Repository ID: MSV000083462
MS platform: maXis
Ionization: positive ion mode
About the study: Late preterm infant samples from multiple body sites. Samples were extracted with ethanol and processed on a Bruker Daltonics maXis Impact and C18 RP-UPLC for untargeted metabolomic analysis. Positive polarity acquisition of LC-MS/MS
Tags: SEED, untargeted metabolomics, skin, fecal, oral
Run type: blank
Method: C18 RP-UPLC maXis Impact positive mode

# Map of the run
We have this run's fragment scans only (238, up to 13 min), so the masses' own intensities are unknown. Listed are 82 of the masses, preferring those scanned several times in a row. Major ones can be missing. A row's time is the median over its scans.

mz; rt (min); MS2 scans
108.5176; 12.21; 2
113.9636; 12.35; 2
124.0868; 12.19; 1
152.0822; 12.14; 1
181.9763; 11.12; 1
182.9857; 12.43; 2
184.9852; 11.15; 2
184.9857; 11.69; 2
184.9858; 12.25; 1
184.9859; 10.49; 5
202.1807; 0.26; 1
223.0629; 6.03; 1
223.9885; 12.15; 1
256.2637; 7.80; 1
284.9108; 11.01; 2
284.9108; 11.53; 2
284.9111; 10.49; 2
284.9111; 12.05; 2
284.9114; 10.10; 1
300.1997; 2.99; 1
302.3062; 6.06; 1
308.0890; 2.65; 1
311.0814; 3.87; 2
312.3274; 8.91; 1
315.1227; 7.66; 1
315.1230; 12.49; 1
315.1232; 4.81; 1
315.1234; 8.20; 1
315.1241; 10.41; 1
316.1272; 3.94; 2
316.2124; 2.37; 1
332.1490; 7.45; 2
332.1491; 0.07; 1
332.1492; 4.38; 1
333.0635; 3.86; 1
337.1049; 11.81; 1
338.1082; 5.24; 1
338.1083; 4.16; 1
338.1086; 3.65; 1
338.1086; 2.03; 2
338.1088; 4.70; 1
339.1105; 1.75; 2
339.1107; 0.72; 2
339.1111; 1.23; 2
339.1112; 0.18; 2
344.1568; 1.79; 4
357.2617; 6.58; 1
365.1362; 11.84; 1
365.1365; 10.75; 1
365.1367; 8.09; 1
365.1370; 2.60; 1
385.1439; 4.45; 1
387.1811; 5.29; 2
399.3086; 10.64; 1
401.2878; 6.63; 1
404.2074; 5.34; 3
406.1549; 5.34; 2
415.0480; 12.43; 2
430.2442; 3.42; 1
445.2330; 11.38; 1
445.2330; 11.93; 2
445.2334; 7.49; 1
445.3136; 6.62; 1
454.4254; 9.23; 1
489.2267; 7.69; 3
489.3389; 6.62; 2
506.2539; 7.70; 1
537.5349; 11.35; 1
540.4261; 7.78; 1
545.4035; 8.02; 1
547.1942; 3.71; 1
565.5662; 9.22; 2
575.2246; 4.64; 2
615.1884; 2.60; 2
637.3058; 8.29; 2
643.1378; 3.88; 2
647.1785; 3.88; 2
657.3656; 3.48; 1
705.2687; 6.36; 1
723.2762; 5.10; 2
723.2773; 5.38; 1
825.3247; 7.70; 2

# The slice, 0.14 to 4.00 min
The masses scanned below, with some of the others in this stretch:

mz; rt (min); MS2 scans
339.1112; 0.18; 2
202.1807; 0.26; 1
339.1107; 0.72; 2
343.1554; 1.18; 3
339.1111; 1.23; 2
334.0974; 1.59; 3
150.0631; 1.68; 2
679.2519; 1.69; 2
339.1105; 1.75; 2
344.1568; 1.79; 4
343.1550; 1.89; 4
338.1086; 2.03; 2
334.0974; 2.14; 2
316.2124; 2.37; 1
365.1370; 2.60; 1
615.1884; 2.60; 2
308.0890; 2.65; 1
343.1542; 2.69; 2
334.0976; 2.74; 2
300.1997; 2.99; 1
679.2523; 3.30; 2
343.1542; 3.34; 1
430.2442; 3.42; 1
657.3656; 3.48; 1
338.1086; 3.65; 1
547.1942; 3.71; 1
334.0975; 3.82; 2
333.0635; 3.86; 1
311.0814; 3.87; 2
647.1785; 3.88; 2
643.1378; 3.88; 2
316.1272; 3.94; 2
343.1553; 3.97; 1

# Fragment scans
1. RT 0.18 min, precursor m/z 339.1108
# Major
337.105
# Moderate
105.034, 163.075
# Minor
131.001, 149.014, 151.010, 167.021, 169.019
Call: Tentatively Diethylene glycol dibenzoate, O=C(OCCOCCOC(=O)c1ccccc1)c1ccccc1 (C18H18O5, [M+Na]+). What was isolated is the M+2 isotope of that ion. (p = 0.62)

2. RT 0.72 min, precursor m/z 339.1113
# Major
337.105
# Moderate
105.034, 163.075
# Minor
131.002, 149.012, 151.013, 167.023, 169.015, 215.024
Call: Tentatively Diethylene glycol dibenzoate, O=C(OCCOCCOC(=O)c1ccccc1)c1ccccc1 (C18H18O5, [M+Na]+). What was isolated is the M+2 isotope of that ion. (p = 0.59)

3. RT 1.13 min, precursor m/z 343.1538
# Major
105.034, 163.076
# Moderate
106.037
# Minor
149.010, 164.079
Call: Tentatively Di(propylene glycol) dibenzoate, CC(COCC(C)OC(=O)c1ccccc1)OC(=O)c1ccccc1 (C20H22O5, [M+H]+). (p = 0.61). Class: Benzene and substituted derivatives.
Chance of each structure for C20H22O5 [M+H]+:
- Di(propylene glycol) dibenzoate, CC(COCC(C)OC(=O)c1ccccc1)OC(=O)c1ccccc1: 0.61
- 2-(2-benzoyloxypropoxy)propyl benzoate, CC(COC(=O)c1ccccc1)OCC(C)OC(=O)c1ccccc1: 0.11
- 3-(3-benzoyloxypropoxy)propyl benzoate, O=C(OCCCOCCCOC(=O)c1ccccc1)c1ccccc1: 0.10
- 2-(1-benzoyloxypropan-2-yloxy)propyl benzoate, CC(COC(=O)c1ccccc1)OC(C)COC(=O)c1ccccc1: 0.09
- none of these: 0.09
Fragment ions:
- 105.034: C7H5O+
- 163.076: C10H11O2+ (loss of C10H12O3)

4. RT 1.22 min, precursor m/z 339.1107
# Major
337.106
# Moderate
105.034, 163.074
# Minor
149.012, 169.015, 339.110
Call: Tentatively Diethylene glycol dibenzoate, O=C(OCCOCCOC(=O)c1ccccc1)c1ccccc1 (C18H18O5, [M+Na]+). What was isolated is the M+2 isotope of that ion. (p = 0.63)

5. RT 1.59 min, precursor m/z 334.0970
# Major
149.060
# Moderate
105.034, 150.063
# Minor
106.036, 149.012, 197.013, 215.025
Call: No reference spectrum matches. No formula scored well.

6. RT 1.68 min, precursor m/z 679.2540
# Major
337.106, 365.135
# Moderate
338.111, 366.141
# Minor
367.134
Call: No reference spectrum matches. Candidate ion formulas, none certain: C40H39O10+ 0.16.

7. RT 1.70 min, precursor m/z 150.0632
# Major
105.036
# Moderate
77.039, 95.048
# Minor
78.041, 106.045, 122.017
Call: The ion is C9H9O2+. What was isolated is the M+1 isotope of that ion.

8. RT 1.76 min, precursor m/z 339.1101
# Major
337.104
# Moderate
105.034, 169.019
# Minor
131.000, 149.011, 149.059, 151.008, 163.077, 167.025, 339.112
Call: Tentatively Diethylene glycol dibenzoate, O=C(OCCOCCOC(=O)c1ccccc1)c1ccccc1 (C18H18O5, [M+Na]+). What was isolated is the M+2 isotope of that ion. (p = 0.66)

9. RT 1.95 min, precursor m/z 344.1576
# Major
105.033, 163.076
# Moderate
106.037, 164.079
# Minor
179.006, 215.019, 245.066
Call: Tentatively Di(propylene glycol) dibenzoate, CC(COCC(C)OC(=O)c1ccccc1)OC(=O)c1ccccc1 (C20H22O5, [M+H]+). (p = 0.56) Class: Benzene and substituted derivatives. What was isolated is the M+1 isotope of that ion.

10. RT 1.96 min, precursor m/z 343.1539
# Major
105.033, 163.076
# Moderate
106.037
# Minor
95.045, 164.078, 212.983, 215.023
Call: Tentatively Di(propylene glycol) dibenzoate, CC(COCC(C)OC(=O)c1ccccc1)OC(=O)c1ccccc1 (C20H22O5, [M+H]+). (p = 0.60). Class: Benzene and substituted derivatives.
Chance of each structure for C20H22O5 [M+H]+:
- Di(propylene glycol) dibenzoate, CC(COCC(C)OC(=O)c1ccccc1)OC(=O)c1ccccc1: 0.60
- 2-(2-benzoyloxypropoxy)propyl benzoate, CC(COC(=O)c1ccccc1)OCC(C)OC(=O)c1ccccc1: 0.11
- 3-(3-benzoyloxypropoxy)propyl benzoate, O=C(OCCCOCCCOC(=O)c1ccccc1)c1ccccc1: 0.10
- 2-(1-benzoyloxypropan-2-yloxy)propyl benzoate, CC(COC(=O)c1ccccc1)OC(C)COC(=O)c1ccccc1: 0.09
- none of these: 0.10
Fragment ions:
- 105.033: C7H5O+
- 163.076: C10H11O2+ (loss of C10H12O3)

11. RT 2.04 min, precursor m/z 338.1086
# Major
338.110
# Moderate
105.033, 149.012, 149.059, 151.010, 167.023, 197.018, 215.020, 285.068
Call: Tentative composition C18H18NaO5+. What was isolated is the M+1 isotope of that ion.

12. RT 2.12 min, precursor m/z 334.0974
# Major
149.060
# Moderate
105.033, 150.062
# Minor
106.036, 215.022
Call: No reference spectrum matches. No formula scored well.

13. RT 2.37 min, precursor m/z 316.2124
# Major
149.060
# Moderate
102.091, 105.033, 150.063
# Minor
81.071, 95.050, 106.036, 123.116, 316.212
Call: Likely formula C16H29NO5 ([M+H]+, ion C16H30NO5+). A better scan would help confirm this. (p = 0.83).
Chance of each structure for C16H29NO5 [M+H]+:
- COC(=O)CCC(=O)OCCN1C(C)(C)CC(O)CC1(C)C: 0.09
- CC1(C)CC(OC(=O)CCCC(=O)O)CC(C)(C)N1CCO (in silico): 0.03
- none of these: 0.88
Fragment ions:
- 102.091: C5H12NO+
- 105.033: C7H5O+
- 123.116: C9H15+ (loss of C7H15NO5)
- 149.060: C9H9O2+
- 316.212: C16H30NO5+ precursor

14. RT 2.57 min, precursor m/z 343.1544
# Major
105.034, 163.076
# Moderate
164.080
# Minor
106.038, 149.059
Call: Tentatively Di(propylene glycol) dibenzoate, CC(COCC(C)OC(=O)c1ccccc1)OC(=O)c1ccccc1 (C20H22O5, [M+H]+). (p = 0.61). Class: Benzene and substituted derivatives.
Chance of each structure for C20H22O5 [M+H]+:
- Di(propylene glycol) dibenzoate, CC(COCC(C)OC(=O)c1ccccc1)OC(=O)c1ccccc1: 0.61
- 2-(2-benzoyloxypropoxy)propyl benzoate, CC(COC(=O)c1ccccc1)OCC(C)OC(=O)c1ccccc1: 0.11
- 3-(3-benzoyloxypropoxy)propyl benzoate, O=C(OCCCOCCCOC(=O)c1ccccc1)c1ccccc1: 0.10
- 2-(1-benzoyloxypropan-2-yloxy)propyl benzoate, CC(COC(=O)c1ccccc1)OC(C)COC(=O)c1ccccc1: 0.09
- none of these: 0.09
Fragment ions:
- 105.034: C7H5O+
- 163.076: C10H11O2+ (loss of C10H12O3)

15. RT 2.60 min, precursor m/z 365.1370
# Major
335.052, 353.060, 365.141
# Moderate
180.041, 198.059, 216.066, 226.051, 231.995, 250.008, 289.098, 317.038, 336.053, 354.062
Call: The ion is C20H22NaO5+. This ion alone may not settle the call. Much of the strong signal is not assigned to this ion.

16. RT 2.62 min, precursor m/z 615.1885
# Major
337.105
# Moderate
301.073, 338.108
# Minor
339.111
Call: Tentative composition C26H40NaO11S2+. This ion alone may not settle the call. (p = 0.68)

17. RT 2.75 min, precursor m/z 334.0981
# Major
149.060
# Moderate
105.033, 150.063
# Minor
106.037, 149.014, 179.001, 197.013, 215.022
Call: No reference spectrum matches. No formula scored well.

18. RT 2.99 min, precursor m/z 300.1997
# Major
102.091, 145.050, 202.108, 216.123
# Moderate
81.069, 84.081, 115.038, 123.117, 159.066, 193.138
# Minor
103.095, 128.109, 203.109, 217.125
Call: Reads as magnesium adduct ion (MgC12H31NO4Na+). (p = 0.56)

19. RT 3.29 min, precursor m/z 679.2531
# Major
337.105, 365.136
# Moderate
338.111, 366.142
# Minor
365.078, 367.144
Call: Tentative composition C38H40NaO10+. This ion alone may not settle the call. (p = 0.74)

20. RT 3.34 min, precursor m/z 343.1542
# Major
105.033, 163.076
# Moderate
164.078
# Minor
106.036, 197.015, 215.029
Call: Tentatively Di(propylene glycol) dibenzoate, CC(COCC(C)OC(=O)c1ccccc1)OC(=O)c1ccccc1 (C20H22O5, [M+H]+). (p = 0.61). Class: Benzene and substituted derivatives.
Chance of each structure for C20H22O5 [M+H]+:
- Di(propylene glycol) dibenzoate, CC(COCC(C)OC(=O)c1ccccc1)OC(=O)c1ccccc1: 0.61
- 2-(2-benzoyloxypropoxy)propyl benzoate, CC(COC(=O)c1ccccc1)OCC(C)OC(=O)c1ccccc1: 0.11
- 3-(3-benzoyloxypropoxy)propyl benzoate, O=C(OCCCOCCCOC(=O)c1ccccc1)c1ccccc1: 0.10
- 2-(1-benzoyloxypropan-2-yloxy)propyl benzoate, CC(COC(=O)c1ccccc1)OC(C)COC(=O)c1ccccc1: 0.09
- none of these: 0.09
Fragment ions:
- 105.033: C7H5O+
- 163.076: C10H11O2+ (loss of C10H12O3)

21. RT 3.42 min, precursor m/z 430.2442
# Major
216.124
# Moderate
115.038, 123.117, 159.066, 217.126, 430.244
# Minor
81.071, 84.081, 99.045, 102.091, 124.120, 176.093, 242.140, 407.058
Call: [M+H]+ of C21H35NO8, probably COC(=O)CCC(=O)OCCN1C(C)(C)CC(OC(=O)CCC(=O)OC)CC1(C)C. (p = 0.78). Class: Carboxylic acids and derivatives.
Chance of each structure for C21H35NO8 [M+H]+:
- COC(=O)CCC(=O)OCCN1C(C)(C)CC(OC(=O)CCC(=O)OC)CC1(C)C: 0.78
- none of these: 0.22
Fragment ions:
- 81.071: C6H9+
- 99.045: C5H7O2+
- 102.091: C5H12NO+
- 115.038: C5H7O3+ (piece *C(=O)CCC(=O)OC)
- 123.117: C9H15+
- 159.066: C7H11O4+ (piece *CCOC(=O)CCC(=O)OC)
- 216.124: C10H18NO4+
- 242.140: C12H20NO4+ (loss of C9H16O4)
- 430.244: C21H36NO8+ precursor

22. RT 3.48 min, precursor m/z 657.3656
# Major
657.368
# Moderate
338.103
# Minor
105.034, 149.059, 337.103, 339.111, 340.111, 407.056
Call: Tentative composition C28H58NaO15+. This ion alone may not settle the call.

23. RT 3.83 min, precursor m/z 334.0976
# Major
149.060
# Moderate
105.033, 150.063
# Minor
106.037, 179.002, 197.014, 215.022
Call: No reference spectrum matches. No formula scored well.

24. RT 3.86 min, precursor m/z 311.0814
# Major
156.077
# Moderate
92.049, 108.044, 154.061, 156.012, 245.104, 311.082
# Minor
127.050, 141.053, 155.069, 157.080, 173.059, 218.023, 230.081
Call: [M+H]+ of C12H14N4O4S, probably Sulfadimethoxine, COc1cc(NS(=O)(=O)c2ccc(N)cc2)nc(OC)n1. (p = 0.79). Class: Benzene and substituted derivatives.
Chance of each structure for C12H14N4O4S [M+H]+:
- Sulfadimethoxine, COc1cc(NS(=O)(=O)c2ccc(N)cc2)nc(OC)n1: 0.79
- sulphamoprine, COc1cc(OC)nc(NS(=O)(=O)c2ccc(N)cc2)n1: 0.09
- Sulfadoxine, COc1ncnc(NS(=O)(=O)c2ccc(N)cc2)c1OC: 0.05
- none of these: 0.07
Fragment ions:
- 92.049: C6H6N+ (piece *c1ccc(N)cc1)
- 108.044: C6H6NO+
- 154.061: C6H8N3O2+ (piece *Nc1cc(OC)nc(OC)n1)
- 156.012: C6H6NO2S+ (piece *S(=O)(=O)c1ccc(N)cc1)
- 156.077: C6H10N3O2+ (piece *Nc1cc(OC)nc(OC)n1)
- 218.023: C6H8N3O4S+ (piece *S(=O)(=O)Nc1cc(OC)nc(OC)n1)
- 245.104: C12H13N4O2+ (loss of H2O2S)
- 311.082: C12H15N4O4S+ precursor

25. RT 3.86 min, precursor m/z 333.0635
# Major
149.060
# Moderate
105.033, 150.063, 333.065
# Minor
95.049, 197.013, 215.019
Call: Comes out with scan 24, and the two masses fit one molecule, C12H14N4O4S, as [M+H]+ there and [M+Na]+ here. [M+Na]+ of C12H14N4O4S, probably Sulfadimethoxine, COc1cc(NS(=O)(=O)c2ccc(N)cc2)nc(OC)n1. This ion alone may not settle the call. (p = 0.74).
Fragment ions:
- 149.060: C9H9O2+ (loss of C3H5N4NaO2S)
- 333.065: C12H14N4NaO4S+ precursor

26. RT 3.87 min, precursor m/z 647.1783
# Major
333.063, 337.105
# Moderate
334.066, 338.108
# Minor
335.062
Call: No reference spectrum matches. Candidate ion formulas, none certain: C27H35O18+ 0.16; C34H31O13+ 0.11.

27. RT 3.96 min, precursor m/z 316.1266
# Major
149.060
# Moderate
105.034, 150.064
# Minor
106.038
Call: [M+H]+ of C18H18O5, probably Diethylene glycol dibenzoate, O=C(OCCOCCOC(=O)c1ccccc1)c1ccccc1. What was isolated is the M+1 isotope of that ion. (p = 0.77)

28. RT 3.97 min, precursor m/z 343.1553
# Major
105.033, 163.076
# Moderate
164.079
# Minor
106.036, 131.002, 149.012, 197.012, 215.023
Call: Tentatively Di(propylene glycol) dibenzoate, CC(COCC(C)OC(=O)c1ccccc1)OC(=O)c1ccccc1 (C20H22O5, [M+H]+). (p = 0.60). Class: Benzene and substituted derivatives.
Chance of each structure for C20H22O5 [M+H]+:
- Di(propylene glycol) dibenzoate, CC(COCC(C)OC(=O)c1ccccc1)OC(=O)c1ccccc1: 0.60
- 2-(2-benzoyloxypropoxy)propyl benzoate, CC(COC(=O)c1ccccc1)OCC(C)OC(=O)c1ccccc1: 0.11
- 3-(3-benzoyloxypropoxy)propyl benzoate, O=C(OCCCOCCCOC(=O)c1ccccc1)c1ccccc1: 0.10
- 2-(1-benzoyloxypropan-2-yloxy)propyl benzoate, CC(COC(=O)c1ccccc1)OC(C)COC(=O)c1ccccc1: 0.09
- none of these: 0.10
Fragment ions:
- 105.033: C7H5O+
- 163.076: C10H11O2+ (loss of C10H12O3)

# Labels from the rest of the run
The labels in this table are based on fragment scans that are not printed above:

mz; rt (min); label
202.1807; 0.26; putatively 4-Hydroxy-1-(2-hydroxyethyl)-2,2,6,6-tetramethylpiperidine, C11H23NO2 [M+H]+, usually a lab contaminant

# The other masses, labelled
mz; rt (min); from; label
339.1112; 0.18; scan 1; perhaps an isotope peak of C18H18NaO5+
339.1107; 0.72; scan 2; perhaps an isotope peak of C18H18NaO5+
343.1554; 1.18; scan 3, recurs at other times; tentatively Di(propylene glycol) dibenzoate, C20H22O5 [M+H]+, usually a lab contaminant (perhaps background, or a peak's tail)
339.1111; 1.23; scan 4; perhaps an isotope peak of C18H18NaO5+
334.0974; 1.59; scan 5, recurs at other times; no label (perhaps background, or a peak's tail)
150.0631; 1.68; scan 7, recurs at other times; perhaps an isotope peak of C9H9O2+ (perhaps background, or a peak's tail)
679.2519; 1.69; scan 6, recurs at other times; no label (perhaps background, or a peak's tail)
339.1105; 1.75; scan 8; perhaps an isotope peak of C18H18NaO5+
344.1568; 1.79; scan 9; perhaps an isotope peak of C20H23O5+
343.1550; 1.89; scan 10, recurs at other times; tentatively Di(propylene glycol) dibenzoate, C20H22O5 [M+H]+, usually a lab contaminant (perhaps background, or a peak's tail)
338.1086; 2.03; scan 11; perhaps an isotope peak of C18H18NaO5+
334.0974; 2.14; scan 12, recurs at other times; no label (perhaps background, or a peak's tail)
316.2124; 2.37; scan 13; probably C16H29NO5 [M+H]+
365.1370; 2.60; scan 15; probably C20H22NaO5+ (the spectrum may be mixed)
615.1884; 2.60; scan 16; tentatively C26H40NaO11S2+
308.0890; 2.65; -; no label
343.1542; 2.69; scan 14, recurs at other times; tentatively Di(propylene glycol) dibenzoate, C20H22O5 [M+H]+, usually a lab contaminant (perhaps background, or a peak's tail)
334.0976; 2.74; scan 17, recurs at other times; no label (perhaps background, or a peak's tail)
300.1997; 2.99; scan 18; probably a magnesium adduct ion
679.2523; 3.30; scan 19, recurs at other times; tentatively C38H40NaO10+ (perhaps background, or a peak's tail)
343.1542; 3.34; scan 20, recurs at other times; tentatively Di(propylene glycol) dibenzoate, C20H22O5 [M+H]+, usually a lab contaminant (perhaps background, or a peak's tail)
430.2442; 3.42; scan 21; likely COC(=O)CCC(=O)OCCN1C(C)(C)CC(OC(=O)CCC(=O)OC)CC1(C)C, C21H35NO8 [M+H]+, usually a lab contaminant
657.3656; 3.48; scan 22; tentatively C28H58NaO15+
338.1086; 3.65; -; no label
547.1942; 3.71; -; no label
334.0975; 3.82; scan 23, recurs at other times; no label (perhaps background, or a peak's tail)
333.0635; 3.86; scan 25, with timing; probably [M+Na]+ of the molecule that gives 311.0814 (likely Sulfadimethoxine), often an added standard
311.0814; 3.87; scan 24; likely Sulfadimethoxine, C12H14N4O4S [M+H]+, often an added standard
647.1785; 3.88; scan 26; no label
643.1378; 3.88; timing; probably [2M+Na]+ of the molecule that gives 311.0814 (likely Sulfadimethoxine), often an added standard
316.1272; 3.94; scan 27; perhaps an isotope peak of C18H19O5+
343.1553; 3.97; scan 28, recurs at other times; tentatively Di(propylene glycol) dibenzoate, C20H22O5 [M+H]+, usually a lab contaminant (perhaps background, or a peak's tail)

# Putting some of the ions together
- At 3.87 min, 3 masses probably come from one molecule, likely Sulfadimethoxine (C12H14N4O4S), often an added standard: 311.0814 [M+H]+, 333.0635 [M+Na]+ and 643.1378 [2M+Na]+.